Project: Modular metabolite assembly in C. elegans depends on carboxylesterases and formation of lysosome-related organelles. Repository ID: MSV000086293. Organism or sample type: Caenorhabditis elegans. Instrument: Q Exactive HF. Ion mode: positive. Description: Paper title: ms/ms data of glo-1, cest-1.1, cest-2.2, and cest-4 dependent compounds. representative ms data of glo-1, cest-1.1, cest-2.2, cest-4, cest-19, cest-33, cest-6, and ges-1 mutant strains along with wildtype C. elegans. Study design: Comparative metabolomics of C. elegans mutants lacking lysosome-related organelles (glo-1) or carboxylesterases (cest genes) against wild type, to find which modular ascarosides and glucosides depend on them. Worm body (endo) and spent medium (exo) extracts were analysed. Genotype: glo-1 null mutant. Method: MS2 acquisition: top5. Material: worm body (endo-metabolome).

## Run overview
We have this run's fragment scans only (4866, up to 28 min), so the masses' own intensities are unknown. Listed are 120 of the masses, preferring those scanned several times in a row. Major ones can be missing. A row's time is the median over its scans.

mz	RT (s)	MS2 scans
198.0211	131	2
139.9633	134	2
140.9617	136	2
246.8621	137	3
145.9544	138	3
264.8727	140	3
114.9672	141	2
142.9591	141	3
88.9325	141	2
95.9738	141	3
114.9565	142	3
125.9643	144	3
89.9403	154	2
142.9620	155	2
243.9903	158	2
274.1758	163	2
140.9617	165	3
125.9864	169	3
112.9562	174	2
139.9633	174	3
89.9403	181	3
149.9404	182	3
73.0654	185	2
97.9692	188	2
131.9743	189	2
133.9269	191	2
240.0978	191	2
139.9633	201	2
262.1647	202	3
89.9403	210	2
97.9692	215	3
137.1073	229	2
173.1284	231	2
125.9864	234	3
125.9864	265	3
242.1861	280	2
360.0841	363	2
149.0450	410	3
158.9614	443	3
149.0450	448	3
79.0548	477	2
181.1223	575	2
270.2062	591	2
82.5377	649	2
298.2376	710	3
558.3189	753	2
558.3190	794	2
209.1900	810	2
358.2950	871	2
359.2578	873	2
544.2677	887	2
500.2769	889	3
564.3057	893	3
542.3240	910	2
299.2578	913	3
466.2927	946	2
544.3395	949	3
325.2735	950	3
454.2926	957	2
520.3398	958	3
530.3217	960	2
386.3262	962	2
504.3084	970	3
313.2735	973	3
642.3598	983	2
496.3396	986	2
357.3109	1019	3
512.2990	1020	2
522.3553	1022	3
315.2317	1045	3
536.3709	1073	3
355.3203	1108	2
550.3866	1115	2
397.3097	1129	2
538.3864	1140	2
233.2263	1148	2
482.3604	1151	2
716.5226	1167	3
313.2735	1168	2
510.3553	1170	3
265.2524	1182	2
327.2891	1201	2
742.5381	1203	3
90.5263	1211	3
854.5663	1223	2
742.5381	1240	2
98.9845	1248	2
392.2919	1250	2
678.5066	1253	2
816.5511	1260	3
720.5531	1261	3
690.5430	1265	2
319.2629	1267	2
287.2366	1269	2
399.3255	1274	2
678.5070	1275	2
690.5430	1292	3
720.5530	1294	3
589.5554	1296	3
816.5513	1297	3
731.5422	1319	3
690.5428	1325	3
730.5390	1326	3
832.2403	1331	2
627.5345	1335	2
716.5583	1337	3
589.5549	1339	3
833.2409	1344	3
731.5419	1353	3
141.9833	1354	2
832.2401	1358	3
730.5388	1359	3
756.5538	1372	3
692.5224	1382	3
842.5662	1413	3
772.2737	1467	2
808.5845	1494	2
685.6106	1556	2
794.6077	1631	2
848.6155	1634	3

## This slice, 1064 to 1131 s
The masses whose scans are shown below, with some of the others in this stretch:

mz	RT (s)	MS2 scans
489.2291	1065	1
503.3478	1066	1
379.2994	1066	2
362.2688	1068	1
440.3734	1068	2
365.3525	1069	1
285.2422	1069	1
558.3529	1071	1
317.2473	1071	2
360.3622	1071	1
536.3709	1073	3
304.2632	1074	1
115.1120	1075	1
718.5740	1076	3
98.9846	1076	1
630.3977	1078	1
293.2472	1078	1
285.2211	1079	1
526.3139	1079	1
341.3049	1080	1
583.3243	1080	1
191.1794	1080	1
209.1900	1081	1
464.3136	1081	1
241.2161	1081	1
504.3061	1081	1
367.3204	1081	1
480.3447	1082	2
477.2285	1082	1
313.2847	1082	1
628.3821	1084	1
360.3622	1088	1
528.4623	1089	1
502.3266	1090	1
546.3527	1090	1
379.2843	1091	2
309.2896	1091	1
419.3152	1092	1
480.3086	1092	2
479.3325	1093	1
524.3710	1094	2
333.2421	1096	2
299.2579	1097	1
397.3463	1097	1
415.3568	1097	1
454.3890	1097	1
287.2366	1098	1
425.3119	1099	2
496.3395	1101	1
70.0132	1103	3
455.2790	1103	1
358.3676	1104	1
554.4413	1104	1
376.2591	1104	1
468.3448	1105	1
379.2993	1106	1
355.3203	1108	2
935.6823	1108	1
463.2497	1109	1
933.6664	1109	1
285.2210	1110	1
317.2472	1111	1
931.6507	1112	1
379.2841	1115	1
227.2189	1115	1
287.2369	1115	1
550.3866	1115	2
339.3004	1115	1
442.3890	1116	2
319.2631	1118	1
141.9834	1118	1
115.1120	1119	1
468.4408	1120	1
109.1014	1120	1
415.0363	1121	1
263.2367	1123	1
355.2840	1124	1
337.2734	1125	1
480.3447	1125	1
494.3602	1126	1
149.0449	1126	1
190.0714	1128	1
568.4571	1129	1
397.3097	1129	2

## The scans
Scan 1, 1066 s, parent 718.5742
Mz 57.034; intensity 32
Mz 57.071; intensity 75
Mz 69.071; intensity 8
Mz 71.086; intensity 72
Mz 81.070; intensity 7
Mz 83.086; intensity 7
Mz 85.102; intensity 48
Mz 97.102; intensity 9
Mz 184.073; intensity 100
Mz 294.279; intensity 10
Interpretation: Level 3: PC O-32:1 | C40H80NO7P | [M+H]+.
Peak formulas, by exact mass: 57.034 = C3H5O+; 57.071 = C4H9+; 69.071 = C5H9+; 71.086 = C5H11+; 81.070 = C6H9+; 83.086 = C6H11+; 85.102 = C6H13+; 97.102 = C7H13+; 184.073 = C5H15NO4P+

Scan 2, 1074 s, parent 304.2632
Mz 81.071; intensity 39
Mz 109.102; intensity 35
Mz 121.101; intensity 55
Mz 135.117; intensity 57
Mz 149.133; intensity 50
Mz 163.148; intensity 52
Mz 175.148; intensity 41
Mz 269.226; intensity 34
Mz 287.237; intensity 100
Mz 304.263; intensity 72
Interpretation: The ion is C20H34NO+. Likely class: Fatty Acyls.
Peak formulas, by exact mass: 81.071 = C6H9+; 109.102 = C8H13+ (C12H21NO lost); 121.101 = C9H13+ (C11H21NO lost); 135.117 = C10H15+ (C10H19NO lost); 149.133 = C11H17+ (C9H17NO lost); 163.148 = C12H19+ (C8H15NO lost); 175.148 = C13H19+ (C7H15NO lost); 287.237 = C20H31O+ (NH3 lost); 304.263 = C20H34NO+ precursor

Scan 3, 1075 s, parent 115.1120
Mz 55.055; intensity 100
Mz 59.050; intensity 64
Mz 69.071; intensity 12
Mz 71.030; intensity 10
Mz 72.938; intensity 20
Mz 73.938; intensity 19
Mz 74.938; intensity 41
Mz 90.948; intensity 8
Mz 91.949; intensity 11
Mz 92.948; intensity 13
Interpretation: C7H15O+; most likely C7H14O as [M+H]+. No structure assigned.
Peak formulas, by exact mass: 55.055 = C4H7+ (C3H8O lost); 59.050 = C3H7O+ (C4H8 lost); 69.071 = C5H9+ (C2H6O lost)
Ranked candidates for C7H14O [M+H]+: 5-Methyl-2-hexanone, CC(=O)CCC(C)C 20%; Heptanal, CCCCCCC=O 9%; 4-methyl-2-hexanone, CCC(C)CC(C)=O 6%; 3-Heptanone, CCCCC(=O)CC 5%; 5-Methylhexan-3-one, CCC(=O)CC(C)C 3%; none of these 57%

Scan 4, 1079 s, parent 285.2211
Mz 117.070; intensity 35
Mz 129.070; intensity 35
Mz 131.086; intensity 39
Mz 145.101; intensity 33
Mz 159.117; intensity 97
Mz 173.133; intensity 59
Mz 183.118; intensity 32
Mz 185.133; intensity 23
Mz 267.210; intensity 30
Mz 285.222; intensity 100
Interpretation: The ion is C20H29O+. Likely class: Prenol lipids.
Peak formulas, by exact mass: 117.070 = C9H9+ (C11H20O lost); 129.070 = C10H9+ (C10H20O lost); 131.086 = C10H11+ (C10H18O lost); 145.101 = C11H13+ (C9H16O lost); 159.117 = C12H15+ (C8H14O lost); 173.133 = C13H17+ (C7H12O lost); 183.118 = C14H15+ (C6H14O lost); 185.133 = C14H17+ (C6H12O lost); 285.222 = C20H29O+ precursor

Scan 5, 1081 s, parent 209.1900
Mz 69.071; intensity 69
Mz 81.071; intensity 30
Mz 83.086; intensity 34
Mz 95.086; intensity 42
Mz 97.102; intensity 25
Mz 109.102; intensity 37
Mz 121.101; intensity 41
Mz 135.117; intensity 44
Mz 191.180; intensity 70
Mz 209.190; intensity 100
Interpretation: The ion is C14H25O+.
Peak formulas, by exact mass: 69.071 = C5H9+ (C9H16O lost); 81.071 = C6H9+ (C8H16O lost); 83.086 = C6H11+ (C8H14O lost); 95.086 = C7H11+ (C7H14O lost); 97.102 = C7H13+ (C7H12O lost); 109.102 = C8H13+ (C6H12O lost); 121.101 = C9H13+ (C5H12O lost); 135.117 = C10H15+ (C4H10O lost); 191.180 = C14H23+ (H2O lost); 209.190 = C14H25O+ precursor

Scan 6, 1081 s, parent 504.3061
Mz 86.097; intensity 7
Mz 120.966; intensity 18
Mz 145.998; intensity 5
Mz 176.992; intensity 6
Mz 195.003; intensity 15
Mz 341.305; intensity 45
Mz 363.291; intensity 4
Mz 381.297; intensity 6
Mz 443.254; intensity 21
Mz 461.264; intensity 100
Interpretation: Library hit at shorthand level: LPE 18:0 | C23H48NO7P | [M+Na]+.
Peak formulas, by exact mass: 145.998 = C2H6NNaO3P+; 176.992 = C3H7NaO5P+; 195.003 = C3H9NaO6P+; 341.305 = C21H41O3+ (C2H7NNaO4P lost); 443.254 = C21H41NaO6P+ (C2H7NO lost); 461.264 = C21H43NaO7P+ (C2H5N lost)

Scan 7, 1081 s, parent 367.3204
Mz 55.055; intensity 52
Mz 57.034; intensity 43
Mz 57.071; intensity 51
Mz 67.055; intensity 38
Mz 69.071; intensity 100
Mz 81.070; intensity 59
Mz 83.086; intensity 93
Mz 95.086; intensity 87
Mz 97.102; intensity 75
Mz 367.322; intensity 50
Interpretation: Lipid MG 20:1 (C23H44O4, [M+H-H2O]+); chains and positions are not fixed.
Peak formulas, by exact mass: 55.055 = C4H7+; 57.034 = C3H5O+; 57.071 = C4H9+; 67.055 = C5H7+; 69.071 = C5H9+; 81.070 = C6H9+; 83.086 = C6H11+; 95.086 = C7H11+; 97.102 = C7H13+; 367.322 = C23H43O3+ precursor

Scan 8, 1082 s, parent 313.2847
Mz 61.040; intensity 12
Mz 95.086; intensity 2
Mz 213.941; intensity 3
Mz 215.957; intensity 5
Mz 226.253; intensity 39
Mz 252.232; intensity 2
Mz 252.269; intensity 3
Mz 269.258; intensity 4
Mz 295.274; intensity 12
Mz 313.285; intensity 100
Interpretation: The ion is C18H37N2O2+.
Peak formulas, by exact mass: 95.086 = C7H11+; 226.253 = C15H32N+ (C3H5NO2 lost); 252.232 = C16H30NO+ (C2H7NO lost); 252.269 = C17H34N+ (CH3NO2 lost); 313.285 = C18H37N2O2+ precursor

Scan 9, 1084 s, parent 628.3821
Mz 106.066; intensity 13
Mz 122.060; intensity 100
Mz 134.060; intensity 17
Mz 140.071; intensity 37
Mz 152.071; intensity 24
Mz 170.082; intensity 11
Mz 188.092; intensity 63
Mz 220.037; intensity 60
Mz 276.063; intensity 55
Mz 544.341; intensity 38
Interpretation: Small ions: 170.082 C8H12NO3+, 140.071 C7H10NO2+, 134.060 C8H8NO+, 122.060 C7H8NO+, 106.066 C7H8N+. Formula: undetermined. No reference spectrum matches.

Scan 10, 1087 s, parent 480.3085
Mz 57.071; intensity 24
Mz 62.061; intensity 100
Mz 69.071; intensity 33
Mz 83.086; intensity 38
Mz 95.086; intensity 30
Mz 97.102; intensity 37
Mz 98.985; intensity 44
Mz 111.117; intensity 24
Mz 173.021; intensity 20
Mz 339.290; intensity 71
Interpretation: The ion is C23H47NO7P+. Likely class: Glycerophospholipids.
Peak formulas, by exact mass: 57.071 = C4H9+; 62.061 = C2H8NO+; 69.071 = C5H9+; 83.086 = C6H11+; 95.086 = C7H11+; 97.102 = C7H13+; 98.985 = H4O4P+; 111.117 = C8H15+; 173.021 = C3H10O6P+; 339.290 = C21H39O3+ (C2H8NO4P lost)

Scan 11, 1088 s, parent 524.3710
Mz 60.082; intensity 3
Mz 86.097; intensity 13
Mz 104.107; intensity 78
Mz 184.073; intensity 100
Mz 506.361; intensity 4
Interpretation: LPC 18:0, C26H54NO7P, [M+H]+; lysophosphatidylcholine by its class-specific fragments.
Peak formulas, by exact mass: 86.097 = C5H12N+; 104.107 = C5H14NO+; 184.073 = C5H15NO4P+

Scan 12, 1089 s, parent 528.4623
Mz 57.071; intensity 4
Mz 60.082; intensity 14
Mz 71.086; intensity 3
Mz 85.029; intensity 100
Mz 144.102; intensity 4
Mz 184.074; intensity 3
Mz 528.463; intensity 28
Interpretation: The ion is C31H62NO5+.
Peak formulas, by exact mass: 60.082 = C3H10N+; 85.029 = C4H5O2+; 144.102 = C7H14NO2+; 528.463 = C31H62NO5+ precursor

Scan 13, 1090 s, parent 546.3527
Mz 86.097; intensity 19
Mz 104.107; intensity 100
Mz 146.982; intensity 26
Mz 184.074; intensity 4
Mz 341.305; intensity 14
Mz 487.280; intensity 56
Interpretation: Comes out with scan 11, and together they fit one molecule, C26H54NO7P, as [M+H]+ there and [M+Na]+ here. C26H54NO7P, seen as [M+Na]+: LPC 18:0.
Peak formulas, by exact mass: 86.097 = C5H12N+; 104.107 = C5H14NO+; 146.982 = C2H5NaO4P+; 341.305 = C21H41O3+; 487.280 = C23H45NaO7P+ (C3H9N lost)

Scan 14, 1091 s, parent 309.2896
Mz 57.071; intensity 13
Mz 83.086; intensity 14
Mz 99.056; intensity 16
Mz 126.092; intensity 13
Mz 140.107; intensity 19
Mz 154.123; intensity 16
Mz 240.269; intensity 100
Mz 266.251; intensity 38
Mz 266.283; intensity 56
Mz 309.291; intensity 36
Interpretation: Small ions: 154.123 C9H16NO+, 140.107 C8H14NO+, 126.092 C7H12NO+, 99.056 C4H7N2O+, 83.086 C6H11+, 57.071 C4H9+. Formula: undetermined. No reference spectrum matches.

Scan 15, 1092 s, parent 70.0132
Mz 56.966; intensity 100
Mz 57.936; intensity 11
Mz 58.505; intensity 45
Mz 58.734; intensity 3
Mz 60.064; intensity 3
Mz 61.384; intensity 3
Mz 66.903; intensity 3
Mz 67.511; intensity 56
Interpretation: Reads as inorganic or metal-containing ion.

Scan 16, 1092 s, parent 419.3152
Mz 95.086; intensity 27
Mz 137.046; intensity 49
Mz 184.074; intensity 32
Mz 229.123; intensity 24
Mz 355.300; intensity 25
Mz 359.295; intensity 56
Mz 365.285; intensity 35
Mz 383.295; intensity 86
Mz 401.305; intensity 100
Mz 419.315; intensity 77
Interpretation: Formula only (level 4): ion C26H43O4+; adduct uncertain.
Peak formulas, by exact mass: 95.086 = C7H11+; 229.123 = C15H17O2+; 355.300 = C25H39O+ (CH2O2 + H2O lost); 359.295 = C24H39O2+ (C2H4O2 lost); 365.285 = C26H37O+ (3 H2O lost); 383.295 = C26H39O2+ (2 H2O lost); 401.305 = C26H41O3+ (H2O lost); 419.315 = C26H43O4+ precursor

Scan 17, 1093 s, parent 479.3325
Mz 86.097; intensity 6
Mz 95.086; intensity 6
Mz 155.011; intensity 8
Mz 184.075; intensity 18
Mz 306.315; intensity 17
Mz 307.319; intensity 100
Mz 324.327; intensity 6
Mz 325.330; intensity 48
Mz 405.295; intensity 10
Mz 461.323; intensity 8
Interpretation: Small ions: 95.086 C7H11+, 86.097 C5H12N+. Formula: undetermined. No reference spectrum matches.

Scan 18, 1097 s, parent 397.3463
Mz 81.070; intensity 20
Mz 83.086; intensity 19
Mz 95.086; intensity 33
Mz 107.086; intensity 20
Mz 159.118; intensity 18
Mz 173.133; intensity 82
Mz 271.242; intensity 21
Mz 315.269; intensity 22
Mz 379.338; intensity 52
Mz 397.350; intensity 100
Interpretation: The ion is C28H45O+. This scan alone may not settle the call.
Peak formulas, by exact mass: 81.070 = C6H9+; 83.086 = C6H11+; 95.086 = C7H11+; 107.086 = C8H11+; 159.118 = C12H15+; 173.133 = C13H17+; 271.242 = C20H31+ (C8H14O lost); 315.269 = C22H35O+ (C6H10 lost); 379.338 = C28H43+ (H2O lost); 397.350 = C28H45O+ precursor

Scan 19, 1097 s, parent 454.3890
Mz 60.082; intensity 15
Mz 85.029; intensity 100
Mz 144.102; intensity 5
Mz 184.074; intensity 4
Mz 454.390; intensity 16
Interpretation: The ion is C27H52NO4+.
Peak formulas, by exact mass: 60.082 = C3H10N+; 85.029 = C4H5O2+; 144.102 = C7H14NO2+; 454.390 = C27H52NO4+ precursor

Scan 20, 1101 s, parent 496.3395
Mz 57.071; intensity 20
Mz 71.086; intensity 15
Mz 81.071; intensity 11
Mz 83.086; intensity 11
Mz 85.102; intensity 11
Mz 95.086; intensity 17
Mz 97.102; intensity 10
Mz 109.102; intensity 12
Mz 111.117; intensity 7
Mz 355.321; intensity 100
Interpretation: [M+H]+ of LPE 19:0, C24H50NO7P (rule-based lipid annotation).
Peak formulas, by exact mass: 57.071 = C4H9+; 71.086 = C5H11+; 81.071 = C6H9+; 83.086 = C6H11+; 85.102 = C6H13+; 95.086 = C7H11+; 97.102 = C7H13+; 109.102 = C8H13+; 111.117 = C8H15+

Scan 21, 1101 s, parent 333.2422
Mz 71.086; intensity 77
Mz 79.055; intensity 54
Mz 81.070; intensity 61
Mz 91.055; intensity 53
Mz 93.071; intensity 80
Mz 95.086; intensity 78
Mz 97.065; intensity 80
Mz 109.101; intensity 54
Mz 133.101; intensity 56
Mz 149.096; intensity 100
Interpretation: The ion is C21H33O3+.
Peak formulas, by exact mass: 71.086 = C5H11+; 79.055 = C6H7+; 81.070 = C6H9+; 91.055 = C7H7+; 93.071 = C7H9+; 95.086 = C7H11+; 97.065 = C6H9O+; 109.101 = C8H13+; 133.101 = C10H13+; 149.096 = C10H13O+ (C11H20O2 lost)

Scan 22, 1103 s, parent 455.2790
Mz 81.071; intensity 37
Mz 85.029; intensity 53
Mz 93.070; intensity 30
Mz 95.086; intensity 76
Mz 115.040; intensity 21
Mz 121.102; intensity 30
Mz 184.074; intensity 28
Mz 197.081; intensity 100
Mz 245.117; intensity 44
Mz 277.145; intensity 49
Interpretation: Small ions: 121.102 C9H13+, 115.040 C5H7O3+, 95.086 C7H11+, 93.070 C7H9+, 85.029 C4H5O2+, 81.071 C6H9+. Formula: undetermined. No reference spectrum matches.

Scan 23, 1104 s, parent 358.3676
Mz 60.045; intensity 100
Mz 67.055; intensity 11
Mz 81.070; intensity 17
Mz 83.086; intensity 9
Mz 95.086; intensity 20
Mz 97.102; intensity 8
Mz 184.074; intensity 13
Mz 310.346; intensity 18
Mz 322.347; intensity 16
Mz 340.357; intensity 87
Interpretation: C22H48NO2+; most likely C22H47NO2 as [M+H]+. No structure assigned.
Peak formulas, by exact mass: 60.045 = C2H6NO+; 67.055 = C5H7+; 81.070 = C6H9+; 83.086 = C6H11+; 95.086 = C7H11+; 97.102 = C7H13+

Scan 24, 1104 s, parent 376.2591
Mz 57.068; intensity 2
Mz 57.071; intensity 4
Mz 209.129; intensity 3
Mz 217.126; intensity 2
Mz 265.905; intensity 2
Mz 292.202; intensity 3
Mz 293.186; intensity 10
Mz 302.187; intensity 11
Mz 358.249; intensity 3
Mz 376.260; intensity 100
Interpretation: Tentative composition C21H34N3O3+. This spectrum alone may not be enough to confirm it.
Peak formulas, by exact mass: 57.071 = C4H9+; 209.129 = C11H17N2O2+ (C10H17NO lost); 292.202 = C16H26N3O2+ (C5H8O lost); 302.187 = C17H24N3O2+ (C4H10O lost); 376.260 = C21H34N3O3+ precursor
Ranked candidates for C21H33N3O3 [M+H]+: CC(C)(C)C(=O)Nc1cc(NC(=O)C(C)(C)C)cc(NC(=O)C(C)(C)C)c1 27%; N-[3,5-bis(2-methylbutanoylamino)phenyl]-2-methylbutanamide, CCC(C)C(=O)Nc1cc(NC(=O)C(C)CC)cc(NC(=O)C(C)CC)c1 6%; none of these 67%

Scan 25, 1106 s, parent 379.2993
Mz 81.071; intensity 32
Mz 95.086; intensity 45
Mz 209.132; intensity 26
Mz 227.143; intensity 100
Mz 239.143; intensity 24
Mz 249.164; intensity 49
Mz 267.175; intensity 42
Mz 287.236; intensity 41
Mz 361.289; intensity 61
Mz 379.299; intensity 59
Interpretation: Tentative composition C27H39O+.
Peak formulas, by exact mass: 81.071 = C6H9+; 95.086 = C7H11+; 209.132 = C16H17+ (C11H22O lost); 227.143 = C16H19O+ (C11H20 lost); 239.143 = C17H19O+ (C10H20 lost); 249.164 = C19H21+ (C8H18O lost); 267.175 = C19H23O+ (C8H16 lost); 361.289 = C27H37+ (H2O lost); 379.299 = C27H39O+ precursor

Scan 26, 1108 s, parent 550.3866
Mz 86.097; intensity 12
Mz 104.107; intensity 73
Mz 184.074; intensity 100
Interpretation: LPC 20:1, C28H56NO7P, [M+H]+; lysophosphatidylcholine by its class-specific fragments.
Peak formulas, by exact mass: 86.097 = C5H12N+; 104.107 = C5H14NO+; 184.074 = C5H15NO4P+

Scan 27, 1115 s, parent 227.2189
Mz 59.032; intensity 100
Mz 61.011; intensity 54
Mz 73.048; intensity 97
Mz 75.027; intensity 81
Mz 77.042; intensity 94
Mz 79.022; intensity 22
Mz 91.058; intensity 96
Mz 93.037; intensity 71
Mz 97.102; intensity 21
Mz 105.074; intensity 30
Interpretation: Formula: undetermined. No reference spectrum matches.

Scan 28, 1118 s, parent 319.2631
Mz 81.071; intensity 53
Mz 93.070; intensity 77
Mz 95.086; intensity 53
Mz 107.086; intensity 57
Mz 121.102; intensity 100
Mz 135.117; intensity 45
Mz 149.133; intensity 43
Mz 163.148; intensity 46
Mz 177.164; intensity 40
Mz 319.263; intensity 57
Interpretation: Tentatively the lipid FA 20:3;O methyl ester (C21H36O3, [M+H-H2O]+).
Peak formulas, by exact mass: 81.071 = C6H9+; 93.070 = C7H9+; 95.086 = C7H11+; 107.086 = C8H11+; 121.102 = C9H13+ (C12H22O2 lost); 135.117 = C10H15+ (C11H20O2 lost); 149.133 = C11H17+ (C10H18O2 lost); 163.148 = C12H19+ (C9H16O2 lost); 177.164 = C13H21+ (C8H14O2 lost); 319.263 = C21H35O2+ precursor

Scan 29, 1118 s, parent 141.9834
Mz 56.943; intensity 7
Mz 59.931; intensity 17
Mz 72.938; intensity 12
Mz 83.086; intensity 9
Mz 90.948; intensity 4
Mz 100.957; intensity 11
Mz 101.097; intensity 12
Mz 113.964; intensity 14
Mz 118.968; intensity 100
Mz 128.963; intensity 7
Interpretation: Reads as inorganic or metal-containing ion.

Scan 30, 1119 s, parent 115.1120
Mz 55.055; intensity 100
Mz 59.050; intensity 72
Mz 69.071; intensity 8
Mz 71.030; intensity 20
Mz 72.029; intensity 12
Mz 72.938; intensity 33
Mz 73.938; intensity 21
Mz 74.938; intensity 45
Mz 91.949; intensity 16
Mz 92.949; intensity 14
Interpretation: C7H15O+; most likely C7H14O as [M+H]+. No structure assigned.
Peak formulas, by exact mass: 55.055 = C4H7+ (C3H8O lost); 59.050 = C3H7O+ (C4H8 lost); 69.071 = C5H9+ (C2H6O lost)
Ranked candidates for C7H14O [M+H]+: 5-Methyl-2-hexanone, CC(=O)CCC(C)C 20%; Heptanal, CCCCCCC=O 9%; 4-methyl-2-hexanone, CCC(C)CC(C)=O 6%; 3-Heptanone, CCCCC(=O)CC 5%; 5-Methylhexan-3-one, CCC(=O)CC(C)C 3%; none of these 57%

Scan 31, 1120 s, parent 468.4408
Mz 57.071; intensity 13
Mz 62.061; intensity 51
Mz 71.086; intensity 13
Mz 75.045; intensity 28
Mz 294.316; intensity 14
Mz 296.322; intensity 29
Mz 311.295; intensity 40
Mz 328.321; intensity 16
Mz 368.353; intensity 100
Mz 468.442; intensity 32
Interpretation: The ion is C29H58NO3+. Likely class: Fatty Acyls.
Peak formulas, by exact mass: 57.071 = C4H9+; 62.061 = C2H8NO+; 71.086 = C5H11+; 75.045 = C3H7O2+; 294.316 = C20H40N+ (C9H18O3 lost); 311.295 = C20H39O2+ (C9H19NO lost); 468.442 = C29H58NO3+ precursor

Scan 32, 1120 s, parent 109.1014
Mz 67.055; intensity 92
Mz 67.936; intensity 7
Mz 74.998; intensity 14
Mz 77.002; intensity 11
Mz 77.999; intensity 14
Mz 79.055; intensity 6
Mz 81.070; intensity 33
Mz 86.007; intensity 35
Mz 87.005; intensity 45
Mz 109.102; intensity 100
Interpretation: Tentative composition C8H13+. Possibly formed in the source.
Peak formulas, by exact mass: 67.055 = C5H7+ (C3H6 lost); 79.055 = C6H7+ (C2H6 lost); 81.070 = C6H9+ (C2H4 lost); 109.102 = C8H13+ precursor

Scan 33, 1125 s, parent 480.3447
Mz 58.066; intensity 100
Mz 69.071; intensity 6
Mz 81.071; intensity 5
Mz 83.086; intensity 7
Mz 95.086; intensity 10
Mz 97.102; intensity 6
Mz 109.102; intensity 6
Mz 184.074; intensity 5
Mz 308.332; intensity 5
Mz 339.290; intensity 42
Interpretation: Likely the lipid CAR 19:0 (C26H51NO4, [M+K]+). Another ion of the same compound would help confirm this.
Peak formulas, by exact mass: 58.066 = C3H8N+; 69.071 = C5H9+; 81.071 = C6H9+; 83.086 = C6H11+; 95.086 = C7H11+; 97.102 = C7H13+; 109.102 = C8H13+; 308.332 = C21H42N+ (C5H9KO4 lost); 339.290 = C21H39O3+ (C5H12KNO lost)

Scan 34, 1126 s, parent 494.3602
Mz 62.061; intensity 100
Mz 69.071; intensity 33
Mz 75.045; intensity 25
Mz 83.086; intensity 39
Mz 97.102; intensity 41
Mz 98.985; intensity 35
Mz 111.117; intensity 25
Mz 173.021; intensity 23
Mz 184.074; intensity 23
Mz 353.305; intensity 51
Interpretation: Tentatively the lipid LPE O-20:1 (C25H52NO6P, [M+H]+).
Peak formulas, by exact mass: 62.061 = C2H8NO+; 69.071 = C5H9+; 75.045 = C3H7O2+; 83.086 = C6H11+; 97.102 = C7H13+; 98.985 = H4O4P+; 111.117 = C8H15+; 173.021 = C3H10O6P+; 184.074 = C5H15NO4P+

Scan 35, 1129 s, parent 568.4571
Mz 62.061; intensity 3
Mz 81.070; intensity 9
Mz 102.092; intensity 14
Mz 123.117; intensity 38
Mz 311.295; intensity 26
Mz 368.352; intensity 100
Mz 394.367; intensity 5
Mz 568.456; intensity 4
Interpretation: C33H62NO6+; most likely C33H61NO6 as [M+H]+. No structure assigned.

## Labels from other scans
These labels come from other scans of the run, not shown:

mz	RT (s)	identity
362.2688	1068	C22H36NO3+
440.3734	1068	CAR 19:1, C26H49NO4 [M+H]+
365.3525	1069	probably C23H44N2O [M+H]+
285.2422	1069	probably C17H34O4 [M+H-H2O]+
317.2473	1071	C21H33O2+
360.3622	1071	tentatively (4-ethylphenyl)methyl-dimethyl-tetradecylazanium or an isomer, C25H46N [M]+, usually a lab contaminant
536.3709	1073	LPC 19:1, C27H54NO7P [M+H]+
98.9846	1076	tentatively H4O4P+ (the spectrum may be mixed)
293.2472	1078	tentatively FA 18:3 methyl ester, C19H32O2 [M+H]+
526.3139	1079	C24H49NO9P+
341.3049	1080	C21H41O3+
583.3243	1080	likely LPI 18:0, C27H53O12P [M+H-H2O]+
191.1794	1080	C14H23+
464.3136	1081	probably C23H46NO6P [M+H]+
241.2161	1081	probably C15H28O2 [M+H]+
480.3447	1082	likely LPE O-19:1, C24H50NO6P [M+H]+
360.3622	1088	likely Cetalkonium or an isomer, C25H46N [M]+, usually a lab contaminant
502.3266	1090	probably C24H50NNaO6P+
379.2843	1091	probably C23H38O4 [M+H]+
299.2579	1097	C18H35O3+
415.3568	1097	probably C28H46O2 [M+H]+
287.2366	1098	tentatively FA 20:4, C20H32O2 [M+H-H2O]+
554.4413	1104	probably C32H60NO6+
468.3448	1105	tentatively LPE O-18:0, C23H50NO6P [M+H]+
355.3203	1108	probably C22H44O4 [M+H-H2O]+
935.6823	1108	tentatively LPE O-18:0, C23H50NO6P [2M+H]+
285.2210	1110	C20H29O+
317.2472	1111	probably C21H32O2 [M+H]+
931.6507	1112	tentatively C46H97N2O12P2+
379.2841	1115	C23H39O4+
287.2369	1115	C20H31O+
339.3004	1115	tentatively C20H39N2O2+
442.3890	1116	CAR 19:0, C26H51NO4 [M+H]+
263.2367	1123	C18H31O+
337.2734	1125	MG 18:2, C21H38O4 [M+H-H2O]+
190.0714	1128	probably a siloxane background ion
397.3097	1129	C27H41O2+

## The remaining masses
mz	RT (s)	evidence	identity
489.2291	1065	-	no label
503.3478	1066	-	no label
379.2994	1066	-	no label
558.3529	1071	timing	probably [M+Na]+ of the molecule that gives 536.3709 (LPC 19:1)
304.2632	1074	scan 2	C20H34NO+
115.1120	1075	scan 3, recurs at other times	probably C7H14O [M+H]+ (perhaps background, or a peak's tail)
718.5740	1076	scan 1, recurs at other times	PC O-32:1, C40H80NO7P [M+H]+ (perhaps background, or a peak's tail)
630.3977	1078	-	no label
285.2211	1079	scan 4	C20H29O+
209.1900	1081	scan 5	C14H25O+
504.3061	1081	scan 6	putatively LPE 18:0, C23H48NO7P [M+Na]+
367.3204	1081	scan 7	MG 20:1, C23H44O4 [M+H-H2O]+
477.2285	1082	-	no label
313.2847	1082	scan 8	C18H37N2O2+
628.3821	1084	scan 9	no label
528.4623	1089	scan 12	C31H62NO5+
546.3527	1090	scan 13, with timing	probably [M+Na]+ of the molecule that gives 524.3710 (LPC 18:0)
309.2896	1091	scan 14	no label
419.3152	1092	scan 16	C26H43O4+
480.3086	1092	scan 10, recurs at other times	C23H47NO7P+ (perhaps background, or a peak's tail)
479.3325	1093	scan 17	no label
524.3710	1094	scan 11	LPC 18:0, C26H54NO7P [M+H]+
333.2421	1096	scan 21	C21H33O3+
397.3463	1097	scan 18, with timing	probably [M+H-H2O]+ of the molecule that gives 415.3568 (C28H46O2)
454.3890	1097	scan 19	C27H52NO4+
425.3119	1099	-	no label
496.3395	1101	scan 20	LPE 19:0, C24H50NO7P [M+H]+
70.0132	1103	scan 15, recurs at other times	probably an inorganic or metal-containing ion (perhaps background, or a peak's tail)
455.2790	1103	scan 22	no label
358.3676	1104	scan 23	probably C22H47NO2 [M+H]+
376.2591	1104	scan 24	tentatively C21H34N3O3+
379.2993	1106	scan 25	tentatively C27H39O+
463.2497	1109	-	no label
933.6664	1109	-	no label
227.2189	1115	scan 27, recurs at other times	no label (perhaps background, or a peak's tail)
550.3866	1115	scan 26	LPC 20:1, C28H56NO7P [M+H]+
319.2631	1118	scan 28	tentatively FA 20:3;O methyl ester, C21H36O3 [M+H-H2O]+
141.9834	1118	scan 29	probably an inorganic or metal-containing ion
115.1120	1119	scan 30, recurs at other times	probably C7H14O [M+H]+ (perhaps background, or a peak's tail)
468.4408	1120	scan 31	C29H58NO3+
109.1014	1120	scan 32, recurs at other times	tentatively C8H13+ (perhaps background, or a peak's tail)
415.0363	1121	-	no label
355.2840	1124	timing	probably [M+H]+ of the molecule that gives 337.2734 (MG 18:2)
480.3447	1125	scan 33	likely CAR 19:0, C26H51NO4 [M+K]+
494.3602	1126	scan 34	tentatively LPE O-20:1, C25H52NO6P [M+H]+
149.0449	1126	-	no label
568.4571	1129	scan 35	probably C33H61NO6 [M+H]+

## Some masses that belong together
- At 1073 s, 2 masses probably come from one molecule, LPC 19:1 (C27H54NO7P): 536.3709 [M+H]+ and 558.3529 [M+Na]+.
- At 1094 s, 2 masses probably come from one molecule, LPC 18:0 (C26H54NO7P): 524.3710 [M+H]+ and 546.3527 [M+Na]+.
- At 1097 s, 2 masses probably come from one molecule, C28H46O2: 415.3568 [M+H]+ and 397.3463 [M+H-H2O]+.
- At 1125 s, 2 masses probably come from one molecule, MG 18:2 (C21H38O4): 337.2734 [M+H-H2O]+ and 355.2840 [M+H]+.